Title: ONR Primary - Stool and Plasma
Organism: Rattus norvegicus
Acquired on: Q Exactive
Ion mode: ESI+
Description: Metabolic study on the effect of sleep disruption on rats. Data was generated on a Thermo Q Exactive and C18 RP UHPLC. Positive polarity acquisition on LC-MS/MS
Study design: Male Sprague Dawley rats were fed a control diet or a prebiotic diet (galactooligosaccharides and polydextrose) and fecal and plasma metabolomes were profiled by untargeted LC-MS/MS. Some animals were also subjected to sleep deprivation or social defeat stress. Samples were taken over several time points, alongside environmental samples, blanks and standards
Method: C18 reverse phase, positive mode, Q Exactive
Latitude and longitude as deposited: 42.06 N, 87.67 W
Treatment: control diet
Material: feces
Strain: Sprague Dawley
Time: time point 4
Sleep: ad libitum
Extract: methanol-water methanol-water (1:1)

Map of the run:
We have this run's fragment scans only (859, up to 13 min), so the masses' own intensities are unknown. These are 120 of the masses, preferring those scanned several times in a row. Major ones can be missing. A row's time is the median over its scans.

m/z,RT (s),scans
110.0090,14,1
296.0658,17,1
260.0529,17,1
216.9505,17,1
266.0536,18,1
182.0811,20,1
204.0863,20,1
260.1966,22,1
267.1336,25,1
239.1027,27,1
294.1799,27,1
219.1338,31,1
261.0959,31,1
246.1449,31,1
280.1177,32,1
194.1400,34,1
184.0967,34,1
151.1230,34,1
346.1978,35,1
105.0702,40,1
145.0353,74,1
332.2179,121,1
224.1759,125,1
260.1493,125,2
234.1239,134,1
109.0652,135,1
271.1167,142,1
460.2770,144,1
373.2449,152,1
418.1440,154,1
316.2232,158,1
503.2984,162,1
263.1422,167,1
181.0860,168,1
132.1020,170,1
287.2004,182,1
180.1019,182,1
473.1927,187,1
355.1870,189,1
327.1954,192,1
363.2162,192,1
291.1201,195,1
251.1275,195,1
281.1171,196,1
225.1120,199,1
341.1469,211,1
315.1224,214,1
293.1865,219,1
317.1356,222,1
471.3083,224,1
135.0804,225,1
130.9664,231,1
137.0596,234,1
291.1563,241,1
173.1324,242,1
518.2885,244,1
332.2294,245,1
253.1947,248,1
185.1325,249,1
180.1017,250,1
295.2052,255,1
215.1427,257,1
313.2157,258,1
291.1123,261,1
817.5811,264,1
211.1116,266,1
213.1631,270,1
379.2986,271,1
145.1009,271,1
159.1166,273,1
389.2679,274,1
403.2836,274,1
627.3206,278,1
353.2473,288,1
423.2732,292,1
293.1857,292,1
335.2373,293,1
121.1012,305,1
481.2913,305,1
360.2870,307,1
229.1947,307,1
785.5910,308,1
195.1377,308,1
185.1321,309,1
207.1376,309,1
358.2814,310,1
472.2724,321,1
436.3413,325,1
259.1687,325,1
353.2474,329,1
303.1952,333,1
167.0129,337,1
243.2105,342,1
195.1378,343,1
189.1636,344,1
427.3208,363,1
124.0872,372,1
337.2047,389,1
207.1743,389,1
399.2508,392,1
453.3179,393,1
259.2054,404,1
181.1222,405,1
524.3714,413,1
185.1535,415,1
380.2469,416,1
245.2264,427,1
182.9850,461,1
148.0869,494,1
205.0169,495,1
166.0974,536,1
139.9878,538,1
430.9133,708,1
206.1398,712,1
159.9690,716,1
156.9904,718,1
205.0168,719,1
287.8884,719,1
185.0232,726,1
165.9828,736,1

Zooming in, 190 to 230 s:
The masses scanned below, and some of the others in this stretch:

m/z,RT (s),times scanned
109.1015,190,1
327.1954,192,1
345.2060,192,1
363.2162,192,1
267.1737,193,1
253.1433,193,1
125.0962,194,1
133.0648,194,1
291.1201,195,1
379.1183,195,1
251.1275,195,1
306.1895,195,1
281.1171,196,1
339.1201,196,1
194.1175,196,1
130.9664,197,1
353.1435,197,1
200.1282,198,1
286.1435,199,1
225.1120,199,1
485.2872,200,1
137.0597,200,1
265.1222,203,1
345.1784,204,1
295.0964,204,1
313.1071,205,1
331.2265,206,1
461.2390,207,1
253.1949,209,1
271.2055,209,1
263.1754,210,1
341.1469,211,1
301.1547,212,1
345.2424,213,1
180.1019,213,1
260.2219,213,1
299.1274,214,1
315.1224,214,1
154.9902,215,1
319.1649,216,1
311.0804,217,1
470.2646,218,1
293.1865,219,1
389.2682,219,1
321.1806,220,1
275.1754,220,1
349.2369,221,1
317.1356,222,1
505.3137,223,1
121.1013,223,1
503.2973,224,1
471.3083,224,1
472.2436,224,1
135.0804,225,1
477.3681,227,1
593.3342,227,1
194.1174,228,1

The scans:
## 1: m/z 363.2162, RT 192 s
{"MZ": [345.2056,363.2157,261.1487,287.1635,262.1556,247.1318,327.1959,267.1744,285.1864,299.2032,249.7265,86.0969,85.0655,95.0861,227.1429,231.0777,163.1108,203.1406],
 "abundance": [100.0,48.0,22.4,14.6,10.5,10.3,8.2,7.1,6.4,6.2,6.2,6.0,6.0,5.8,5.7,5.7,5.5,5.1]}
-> Likely formula C21H30O5 ([M+H]+, ion C21H31O5+).
Candidates for C21H30O5 [M+H]+, with the chance of each:
  Poststerone, CC(=O)C1CCC2(O)C3=CC(=O)C4CC(O)C(O)CC4(C)C3CCC12C, p=0.19
  other, p=0.81
Peak formulas, by exact mass:
  85.0655: C5H9O+
  95.0861: C7H11+
  227.1429: C16H19O+
  261.1487: C16H21O3+
  267.1744: C19H23O+
  327.1959: C21H27O3+ loss of 2 H2O
  345.2056: C21H29O4+ loss of H2O
  363.2157: precursor

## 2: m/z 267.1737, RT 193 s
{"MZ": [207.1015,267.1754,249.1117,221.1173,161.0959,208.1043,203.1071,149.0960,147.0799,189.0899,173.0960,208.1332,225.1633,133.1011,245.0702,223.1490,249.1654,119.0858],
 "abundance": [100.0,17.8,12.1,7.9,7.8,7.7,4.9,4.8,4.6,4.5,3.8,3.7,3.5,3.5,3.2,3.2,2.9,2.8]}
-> Best ion formula, uncertain: C19H23O+. A better scan would help confirm this. Some main peaks are unassigned, so the spectrum may be mixed.

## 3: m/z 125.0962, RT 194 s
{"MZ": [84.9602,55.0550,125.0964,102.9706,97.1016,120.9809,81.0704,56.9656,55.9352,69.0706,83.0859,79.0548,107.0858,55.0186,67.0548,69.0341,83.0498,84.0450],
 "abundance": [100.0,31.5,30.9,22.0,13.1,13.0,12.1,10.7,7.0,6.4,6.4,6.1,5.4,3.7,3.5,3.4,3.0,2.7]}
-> Likely formula C8H12O ([M+H]+, ion C8H13O+). Some main peaks are unassigned, so the spectrum may be mixed.

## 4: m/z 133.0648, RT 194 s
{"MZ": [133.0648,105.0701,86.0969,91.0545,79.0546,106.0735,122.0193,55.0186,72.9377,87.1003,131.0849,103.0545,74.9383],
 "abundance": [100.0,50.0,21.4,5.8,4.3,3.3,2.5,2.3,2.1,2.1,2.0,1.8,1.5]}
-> Mass differences fit CO to 105.0701, C2H2O to 91.0545. Small ions: 105.0701 C8H9+, 91.0545 C7H7+, 86.0969 C5H12N+, 79.0546 C6H7+. Commonly read as 86.0969 (leucine or isoleucine immonium), though other structures fit. No formula scored well. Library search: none.

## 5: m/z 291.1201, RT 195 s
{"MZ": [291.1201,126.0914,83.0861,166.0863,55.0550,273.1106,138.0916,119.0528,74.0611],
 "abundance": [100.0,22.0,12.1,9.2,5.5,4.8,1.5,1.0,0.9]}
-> Best ion formula, uncertain: C14H20NaO5+. A better scan would help confirm this.

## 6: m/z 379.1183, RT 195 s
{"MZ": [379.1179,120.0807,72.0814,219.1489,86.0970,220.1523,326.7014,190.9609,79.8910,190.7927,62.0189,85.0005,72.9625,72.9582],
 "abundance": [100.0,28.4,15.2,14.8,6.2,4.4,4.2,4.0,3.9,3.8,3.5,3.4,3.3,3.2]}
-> Small ions: 120.0807 C8H10N+, 86.0970 C5H12N+, 72.0814 C4H10N+. Commonly read as 120.0807 (phenylalanine immonium), 86.0970 (leucine or isoleucine immonium), though other structures fit. Tentative formulas, best first: C20H21ClN2NaO2+ 0.10. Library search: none.

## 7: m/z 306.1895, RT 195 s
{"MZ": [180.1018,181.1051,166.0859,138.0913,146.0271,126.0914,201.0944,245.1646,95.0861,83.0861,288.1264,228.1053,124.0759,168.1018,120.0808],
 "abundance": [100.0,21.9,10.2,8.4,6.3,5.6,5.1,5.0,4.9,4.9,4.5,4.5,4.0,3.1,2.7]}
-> Best ion formula, uncertain: C17H25N2O3+. What was isolated is the M+1 isotope of that ion.

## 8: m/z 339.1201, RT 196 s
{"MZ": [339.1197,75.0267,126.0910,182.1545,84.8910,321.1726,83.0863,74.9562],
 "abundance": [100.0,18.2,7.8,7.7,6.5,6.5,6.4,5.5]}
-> The ion is C18H20NaO5+. This ion alone may not settle the call.

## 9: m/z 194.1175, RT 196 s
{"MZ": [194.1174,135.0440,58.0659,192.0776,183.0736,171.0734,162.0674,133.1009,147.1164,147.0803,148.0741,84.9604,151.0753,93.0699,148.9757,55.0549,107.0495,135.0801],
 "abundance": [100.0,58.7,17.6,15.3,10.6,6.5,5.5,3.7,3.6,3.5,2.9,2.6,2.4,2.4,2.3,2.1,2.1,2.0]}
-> Likely formula C11H15NO2 ([M+H]+, ion C11H16NO2+).
Peak formulas, by exact mass:
  58.0659: C3H8N+
  93.0699: C7H9+
  133.1009: C10H13+ loss of CH3NO2
  135.0440: C8H7O2+ loss of C3H9N
  147.0803: C10H11O+ loss of CH5NO
  151.0753: C9H11O2+ loss of C2H5N
  194.1174: precursor

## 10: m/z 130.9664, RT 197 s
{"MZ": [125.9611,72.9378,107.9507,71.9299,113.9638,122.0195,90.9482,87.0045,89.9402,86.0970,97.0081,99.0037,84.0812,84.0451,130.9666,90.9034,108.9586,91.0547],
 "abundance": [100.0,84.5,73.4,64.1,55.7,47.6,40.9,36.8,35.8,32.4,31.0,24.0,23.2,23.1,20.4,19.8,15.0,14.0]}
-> Likely iron adduct ion: FeC2H5NO2+.

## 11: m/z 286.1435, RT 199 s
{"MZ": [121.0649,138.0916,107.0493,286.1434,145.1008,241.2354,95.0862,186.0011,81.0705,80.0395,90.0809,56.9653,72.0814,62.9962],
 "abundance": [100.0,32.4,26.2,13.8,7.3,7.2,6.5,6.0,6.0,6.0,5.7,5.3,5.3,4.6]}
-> [M+H]+ of C17H19NO3, probably 3-(4-hydroxyphenyl)-N-[2-(4-hydroxyphenyl)ethyl]propanamide, O=C(CCc1ccc(O)cc1)NCCc1ccc(O)cc1. Class: Phenols.
Candidates for C17H19NO3 [M+H]+, with the chance of each:
  3-(4-hydroxyphenyl)-N-[2-(4-hydroxyphenyl)ethyl]propanamide, O=C(CCc1ccc(O)cc1)NCCc1ccc(O)cc1, p=0.70
  other, p=0.30
Peak formulas, by exact mass:
  72.0814: C4H10N+
  81.0705: C6H9+
  95.0862: C7H11+
  107.0493: C7H7O+ hydroxybenzyl
  121.0649: C8H9O+ from *CCc1ccc(O)cc1
  138.0916: C8H12NO+ from *NCCc1ccc(O)cc1
  145.1008: C11H13+
  286.1434: precursor

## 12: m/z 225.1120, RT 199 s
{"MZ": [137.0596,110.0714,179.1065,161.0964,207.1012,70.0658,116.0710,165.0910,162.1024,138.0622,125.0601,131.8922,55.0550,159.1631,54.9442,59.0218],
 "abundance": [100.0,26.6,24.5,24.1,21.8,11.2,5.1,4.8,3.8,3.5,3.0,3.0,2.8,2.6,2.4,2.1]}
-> Mass differences fit H2O to 207.1012, CH2O2 to 179.1065, CH2O2 + H2O to 161.0964. Small ions: 116.0710 C5H10NO2+, 110.0714 C5H8N3+. Commonly read as 110.0714 (histidine immonium), though other structures fit. No formula scored well. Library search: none.

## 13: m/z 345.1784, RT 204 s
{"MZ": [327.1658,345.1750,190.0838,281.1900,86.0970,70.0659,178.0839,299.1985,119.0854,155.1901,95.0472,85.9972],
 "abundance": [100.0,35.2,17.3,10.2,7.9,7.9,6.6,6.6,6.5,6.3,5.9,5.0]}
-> Small ions: 119.0854 C9H11+, 86.0970 C5H12N+. No formula scored well. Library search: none.

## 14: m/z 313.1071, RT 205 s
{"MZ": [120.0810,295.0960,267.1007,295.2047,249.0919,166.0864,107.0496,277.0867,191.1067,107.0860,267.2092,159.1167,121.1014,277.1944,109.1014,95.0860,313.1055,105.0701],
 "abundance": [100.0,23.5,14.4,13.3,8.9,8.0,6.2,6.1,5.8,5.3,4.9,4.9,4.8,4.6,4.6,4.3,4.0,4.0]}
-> Mass differences fit H2O to 295.0960. Small ions: 120.0810 C8H10N+, 107.0860 C8H11+, 107.0496 C7H7O+. Commonly read as 120.0810 (phenylalanine immonium), though other structures fit. No formula scored well. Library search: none.

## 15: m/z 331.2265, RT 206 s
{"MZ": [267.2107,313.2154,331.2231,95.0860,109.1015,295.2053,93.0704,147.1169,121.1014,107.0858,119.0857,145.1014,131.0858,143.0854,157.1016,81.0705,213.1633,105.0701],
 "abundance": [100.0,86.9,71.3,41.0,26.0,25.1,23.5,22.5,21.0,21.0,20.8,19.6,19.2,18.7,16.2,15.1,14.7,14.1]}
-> Mass differences fit H2O to 313.2154, 2 H2O to 295.2053, CH2O2 + H2O to 267.2107. Small ions: 157.1016 C12H13+, 147.1169 C11H15+, 145.1014 C11H13+, 143.0854 C11H11+, 131.0858 C10H11+, 121.1014 C9H13+, 119.0857 C9H11+, 109.1015 C8H13+, 107.0858 C8H11+, 105.0701 C8H9+, 95.0860 C7H11+, 93.0704 C7H9+, 81.0705 C6H9+. No formula scored well. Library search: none.

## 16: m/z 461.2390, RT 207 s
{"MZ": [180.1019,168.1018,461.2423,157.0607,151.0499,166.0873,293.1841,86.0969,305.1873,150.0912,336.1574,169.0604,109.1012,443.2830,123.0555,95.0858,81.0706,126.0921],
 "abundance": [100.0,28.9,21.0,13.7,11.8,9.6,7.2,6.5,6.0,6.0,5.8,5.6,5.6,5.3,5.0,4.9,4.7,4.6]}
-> Best ion formula, uncertain: C23H33N4O6+. This ion alone may not settle the call.
Peak formulas, by exact mass:
  81.0706: C6H9+
  86.0969: C5H12N+
  95.0858: C7H11+
  109.1012: C8H13+
  123.0555: C6H7N2O+
  126.0921: C7H12NO+
  150.0912: C9H12NO+
  151.0499: C7H7N2O2+
  157.0607: C6H9N2O3+
  166.0873: C9H12NO2+
  168.1018: C9H14NO2+
  169.0604: C7H9N2O3+
  180.1019: C10H14NO2+
  305.1873: C17H25N2O3+
  461.2423: precursor

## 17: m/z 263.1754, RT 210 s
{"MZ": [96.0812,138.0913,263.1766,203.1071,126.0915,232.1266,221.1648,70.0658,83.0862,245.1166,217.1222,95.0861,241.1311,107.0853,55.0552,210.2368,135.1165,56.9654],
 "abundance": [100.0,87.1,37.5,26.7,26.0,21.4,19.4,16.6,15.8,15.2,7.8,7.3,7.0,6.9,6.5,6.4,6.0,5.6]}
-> Best ion formula, uncertain: C15H23N2O2+.
Peak formulas, by exact mass:
  55.0552: C4H7+
  70.0658: C4H8N+
  83.0862: C6H11+
  95.0861: C7H11+
  96.0812: C6H10N+
  107.0853: C8H11+
  126.0915: C7H12NO+
  135.1165: C10H15+
  138.0913: C8H12NO+
  203.1071: C13H15O2+ loss of C2H8N2
  217.1222: C14H17O2+ loss of CH6N2
  221.1648: C13H21N2O+ loss of C2H2O
  263.1766: precursor

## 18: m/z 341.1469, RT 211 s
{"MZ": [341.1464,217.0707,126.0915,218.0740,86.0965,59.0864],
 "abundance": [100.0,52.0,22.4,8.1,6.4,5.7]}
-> Best ion formula, uncertain: C17H22N2NaO4+. A better scan would help confirm this.
Peak formulas, by exact mass:
  59.0864: C4H11+
  86.0965: C5H12N+
  126.0915: C7H12NO+
  217.0707: C10H12NNaO3+•
  341.1464: precursor

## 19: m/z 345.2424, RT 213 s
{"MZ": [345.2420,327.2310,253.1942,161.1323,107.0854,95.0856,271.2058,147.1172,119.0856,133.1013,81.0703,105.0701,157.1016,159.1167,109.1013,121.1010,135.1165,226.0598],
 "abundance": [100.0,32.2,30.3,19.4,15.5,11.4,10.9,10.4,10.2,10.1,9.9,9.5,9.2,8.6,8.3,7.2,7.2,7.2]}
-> The ion is C22H33O3+.
Peak formulas, by exact mass:
  81.0703: C6H9+
  95.0856: C7H11+
  105.0701: C8H9+
  107.0854: C8H11+
  109.1013: C8H13+
  119.0856: C9H11+
  121.1010: C9H13+
  133.1013: C10H13+
  135.1165: C10H15+
  147.1172: C11H15+
  157.1016: C12H13+
  159.1167: C12H15+
  161.1323: C12H17+
  271.2058: C19H27O+ loss of C3H6O2
  345.2420: precursor

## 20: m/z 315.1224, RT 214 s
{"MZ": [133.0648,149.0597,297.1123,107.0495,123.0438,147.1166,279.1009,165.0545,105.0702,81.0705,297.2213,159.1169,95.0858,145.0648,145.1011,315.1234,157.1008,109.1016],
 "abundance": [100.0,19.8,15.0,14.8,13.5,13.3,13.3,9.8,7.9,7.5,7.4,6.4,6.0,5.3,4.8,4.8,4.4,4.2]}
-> Likely formula C18H18O5 ([M+H]+, ion C18H19O5+). Class: Furanoid lignans.
Candidates for C18H18O5 [M+H]+, with the chance of each:
  5-Hydroxyenterolactone, O=C1OCC(Cc2cccc(O)c2)C1Cc1cc(O)cc(O)c1, p=0.26
  4'-Hydroxyenterolactone, O=C1OCC(Cc2ccc(O)c(O)c2)C1Cc1cccc(O)c1, p=0.10
  4-Hydroxyenterolactone, O=C1OCC(Cc2cccc(O)c2)C1Cc1ccc(O)c(O)c1, p=0.08
  6'-Hydroxyenterolactone, O=C1OCC(Cc2cc(O)ccc2O)C1Cc1cccc(O)c1, p=0.04
  6-Hydroxyenterolactone, O=C1OCC(Cc2cccc(O)c2)C1Cc1cc(O)ccc1O, p=0.04
  other, p=0.48
Peak formulas, by exact mass:
  81.0705: C6H9+
  95.0858: C7H11+
  105.0702: C8H9+
  107.0495: C7H7O+
  109.1016: C8H13+
  123.0438: C7H7O2+
  133.0648: C9H9O+
  145.0648: C10H9O+
  145.1011: C11H13+
  147.1166: C11H15+
  149.0597: C9H9O2+
  157.1008: C12H13+
  159.1169: C12H15+
  165.0545: C9H9O3+
  297.1123: C18H17O4+ loss of H2O
  315.1234: precursor

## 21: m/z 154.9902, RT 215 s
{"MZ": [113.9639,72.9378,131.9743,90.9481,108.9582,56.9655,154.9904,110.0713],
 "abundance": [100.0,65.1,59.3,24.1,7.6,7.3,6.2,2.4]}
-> Reads as inorganic or metal-containing ion.

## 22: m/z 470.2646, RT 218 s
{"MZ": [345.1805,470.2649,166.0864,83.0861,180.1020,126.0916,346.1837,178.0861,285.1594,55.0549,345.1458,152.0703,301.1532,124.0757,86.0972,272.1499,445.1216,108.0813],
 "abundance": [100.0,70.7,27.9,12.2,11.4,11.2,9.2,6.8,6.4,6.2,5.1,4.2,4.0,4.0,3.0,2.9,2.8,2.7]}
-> Best ion formula, uncertain: C26H36N3O5+. May be an in-source fragment.
Peak formulas, by exact mass:
  55.0549: C4H7+
  83.0861: C6H11+
  126.0916: C7H12NO+
  152.0703: C8H10NO2+
  166.0864: C9H12NO2+
  178.0861: C10H12NO2+
  180.1020: C10H14NO2+
  285.1594: C17H21N2O2+
  345.1458: C18H21N2O5+
  345.1805: C19H25N2O4+
  470.2649: precursor

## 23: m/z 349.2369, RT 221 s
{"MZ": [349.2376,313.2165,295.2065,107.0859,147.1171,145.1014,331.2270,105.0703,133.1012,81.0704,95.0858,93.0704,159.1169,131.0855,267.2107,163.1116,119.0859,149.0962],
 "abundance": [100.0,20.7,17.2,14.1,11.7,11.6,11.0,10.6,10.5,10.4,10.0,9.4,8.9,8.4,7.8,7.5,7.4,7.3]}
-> Tentatively Alfadolone, CC12CC(=O)C3C(CCC4CC(O)CCC43C)C1CCC2C(=O)CO or a related isomer (C21H32O4, [M+H]+).
Candidates for C21H32O4 [M+H]+, with the chance of each:
  Alfadolone, CC12CC(=O)C3C(CCC4CC(O)CCC43C)C1CCC2C(=O)CO, p=0.29
  CC(=O)C1(O)CCC2C3CCC4CC(O)CCC4(C)C3C(=O)CC21C, p=0.20
  CC(=O)C1CCC2C3CCC4CC(O)C(O)CC4(C)C3C(=O)CC12C, p=0.07
  other, p=0.44
Peak formulas, by exact mass:
  81.0704: C6H9+
  93.0704: C7H9+
  95.0858: C7H11+
  105.0703: C8H9+
  107.0859: C8H11+
  119.0859: C9H11+
  131.0855: C10H11+
  133.1012: C10H13+
  145.1014: C11H13+
  147.1171: C11H15+
  149.0962: C10H13O+
  159.1169: C12H15+
  163.1116: C11H15O+
  267.2107: C20H27+
  295.2065: C21H27O+ loss of 3 H2O
  313.2165: C21H29O2+ loss of 2 H2O
  331.2270: C21H31O3+ loss of H2O
  349.2376: precursor

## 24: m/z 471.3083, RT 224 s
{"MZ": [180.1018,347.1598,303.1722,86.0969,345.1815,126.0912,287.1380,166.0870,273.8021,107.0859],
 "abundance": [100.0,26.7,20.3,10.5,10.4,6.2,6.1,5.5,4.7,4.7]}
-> Small ions: 166.0870 C9H12NO2+, 126.0912 C7H12NO+, 86.0969 C5H12N+. No formula scored well. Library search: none.

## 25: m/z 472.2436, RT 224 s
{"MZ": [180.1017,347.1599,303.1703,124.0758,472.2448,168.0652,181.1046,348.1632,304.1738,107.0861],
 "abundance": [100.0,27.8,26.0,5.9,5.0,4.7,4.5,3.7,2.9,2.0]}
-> Small ions: 124.0758 C7H10NO+. Tentative formulas, best first: C25H34N3O6+ 0.28. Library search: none.

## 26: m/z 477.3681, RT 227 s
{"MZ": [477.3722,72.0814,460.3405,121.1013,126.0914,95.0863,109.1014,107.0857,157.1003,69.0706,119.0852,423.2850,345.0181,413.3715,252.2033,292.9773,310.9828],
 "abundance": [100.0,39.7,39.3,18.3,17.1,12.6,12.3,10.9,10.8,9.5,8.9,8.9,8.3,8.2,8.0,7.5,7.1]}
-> Small ions: 126.0914 C7H12NO+, 121.1013 C9H13+, 119.0852 C9H11+, 109.1014 C8H13+, 107.0857 C8H11+, 72.0814 C4H10N+. No formula scored well. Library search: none.

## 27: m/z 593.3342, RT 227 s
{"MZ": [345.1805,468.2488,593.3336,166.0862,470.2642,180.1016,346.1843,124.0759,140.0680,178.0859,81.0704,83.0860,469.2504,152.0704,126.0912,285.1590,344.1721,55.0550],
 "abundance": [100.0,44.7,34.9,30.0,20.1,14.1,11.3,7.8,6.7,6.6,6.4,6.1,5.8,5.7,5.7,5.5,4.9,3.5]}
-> Tentatively Urobilinogen, CCC1=C(C)C(Cc2[nH]c(Cc3[nH]c(CC4NC(=O)C(C)=C4CC)c(C)c3CCC(=O)O)c(CCC(=O)O)c2C)NC1=O (C33H44N4O6, [M+H]+). Class: Tetrapyrroles and derivatives.
Candidates for C33H44N4O6 [M+H]+, with the chance of each:
  Urobilinogen, CCC1=C(C)C(Cc2[nH]c(Cc3[nH]c(CC4NC(=O)C(C)=C4CC)c(C)c3CCC(=O)O)c(CCC(=O)O)c2C)NC1=O, p=0.53
  other, p=0.47
Peak formulas, by exact mass:
  81.0704: C6H9+
  83.0860: C6H11+
  124.0759: C7H10NO+
  126.0912: C7H12NO+
  152.0704: C8H10NO2+
  166.0862: C9H12NO2+
  178.0859: C10H12NO2+
  180.1016: C10H14NO2+
  345.1805: C19H25N2O4+
  468.2488: C26H34N3O5+
  470.2642: C26H36N3O5+
  593.3336: precursor

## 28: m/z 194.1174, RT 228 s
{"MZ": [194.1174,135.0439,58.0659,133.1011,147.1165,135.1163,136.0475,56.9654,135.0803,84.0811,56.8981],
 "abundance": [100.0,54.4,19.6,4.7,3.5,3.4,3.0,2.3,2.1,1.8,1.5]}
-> Tentatively (4-carboxyphenyl)methyl-trimethylazanium, C[N+](C)(C)Cc1ccc(C(=O)O)cc1 (C11H16NO2, [M]+).
Candidates for C11H16NO2 [M]+, with the chance of each:
  (4-carboxyphenyl)methyl-trimethylazanium, C[N+](C)(C)Cc1ccc(C(=O)O)cc1, p=0.56
  (3-carboxyphenyl)methyl-trimethylazanium, C[N+](C)(C)Cc1cccc(C(=O)O)c1, p=0.06
  other, p=0.38
Peak formulas, by exact mass:
  58.0659: C3H8N+
  133.1011: C10H13+ loss of CH3NO2
  135.0439: C8H7O2+ loss of C3H9N
  135.1163: C10H15+ loss of CHNO2
  194.1174: precursor

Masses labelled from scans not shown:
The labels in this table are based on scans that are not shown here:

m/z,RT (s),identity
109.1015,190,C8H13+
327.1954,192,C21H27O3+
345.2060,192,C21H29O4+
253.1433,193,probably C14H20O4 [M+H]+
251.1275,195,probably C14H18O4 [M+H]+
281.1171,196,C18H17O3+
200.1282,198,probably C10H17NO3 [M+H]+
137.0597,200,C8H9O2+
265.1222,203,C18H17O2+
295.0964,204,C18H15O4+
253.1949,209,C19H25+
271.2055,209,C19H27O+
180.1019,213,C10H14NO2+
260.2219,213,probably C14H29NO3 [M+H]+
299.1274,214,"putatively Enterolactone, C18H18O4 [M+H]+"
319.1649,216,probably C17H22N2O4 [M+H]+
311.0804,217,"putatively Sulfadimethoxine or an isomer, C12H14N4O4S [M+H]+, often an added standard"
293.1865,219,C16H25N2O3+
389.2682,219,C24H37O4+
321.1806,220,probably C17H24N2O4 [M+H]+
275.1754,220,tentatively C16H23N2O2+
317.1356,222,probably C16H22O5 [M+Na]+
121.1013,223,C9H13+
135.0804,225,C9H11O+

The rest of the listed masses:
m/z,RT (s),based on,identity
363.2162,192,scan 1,probably C21H30O5 [M+H]+
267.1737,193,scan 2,tentatively C19H23O+ (the spectrum may be mixed)
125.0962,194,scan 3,probably C8H12O [M+H]+ (the spectrum may be mixed)
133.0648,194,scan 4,unlabelled
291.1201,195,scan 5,tentatively C14H20NaO5+
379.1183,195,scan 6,unlabelled
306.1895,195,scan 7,perhaps an isotope peak of C17H25N2O3+
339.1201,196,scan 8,probably C18H20NaO5+
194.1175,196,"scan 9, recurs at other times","probably C11H15NO2 [M+H]+ (perhaps background, or a peak's tail)"
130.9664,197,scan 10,probably an iron adduct ion
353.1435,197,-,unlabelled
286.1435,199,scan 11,"likely 3-(4-hydroxyphenyl)-N-[2-(4-hydroxyphenyl)ethyl]propanamide, C17H19NO3 [M+H]+"
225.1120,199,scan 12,unlabelled
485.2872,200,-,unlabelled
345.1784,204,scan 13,unlabelled
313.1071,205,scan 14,unlabelled
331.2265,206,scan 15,unlabelled
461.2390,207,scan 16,tentatively C23H33N4O6+
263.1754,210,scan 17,tentatively C15H23N2O2+
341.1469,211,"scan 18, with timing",probably [M+Na]+ of the molecule that gives 319.1649 (C17H22N2O4)
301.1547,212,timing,probably [M+H-H2O]+ of the molecule that gives 319.1649 (C17H22N2O4)
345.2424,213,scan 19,C22H33O3+
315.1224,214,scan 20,probably C18H18O5 [M+H]+
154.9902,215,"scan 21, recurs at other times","probably an inorganic or metal-containing ion (perhaps background, or a peak's tail)"
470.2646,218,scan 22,tentatively C26H36N3O5+
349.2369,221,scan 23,"tentatively Alfadolone or an isomer, C21H32O4 [M+H]+"
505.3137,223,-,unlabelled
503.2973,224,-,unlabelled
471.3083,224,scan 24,unlabelled
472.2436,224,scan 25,unlabelled
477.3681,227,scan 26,unlabelled
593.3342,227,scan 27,"tentatively Urobilinogen, C33H44N4O6 [M+H]+"
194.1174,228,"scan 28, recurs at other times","tentatively (4-carboxyphenyl)methyl-trimethylazanium, C11H16NO2 [M]+, usually a lab contaminant (perhaps background, or a peak's tail)"

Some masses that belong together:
- At 216 s, 3 masses probably come from one molecule, C17H22N2O4: 319.1649 [M+H]+, 341.1469 [M+Na]+ and 301.1547 [M+H-H2O]+.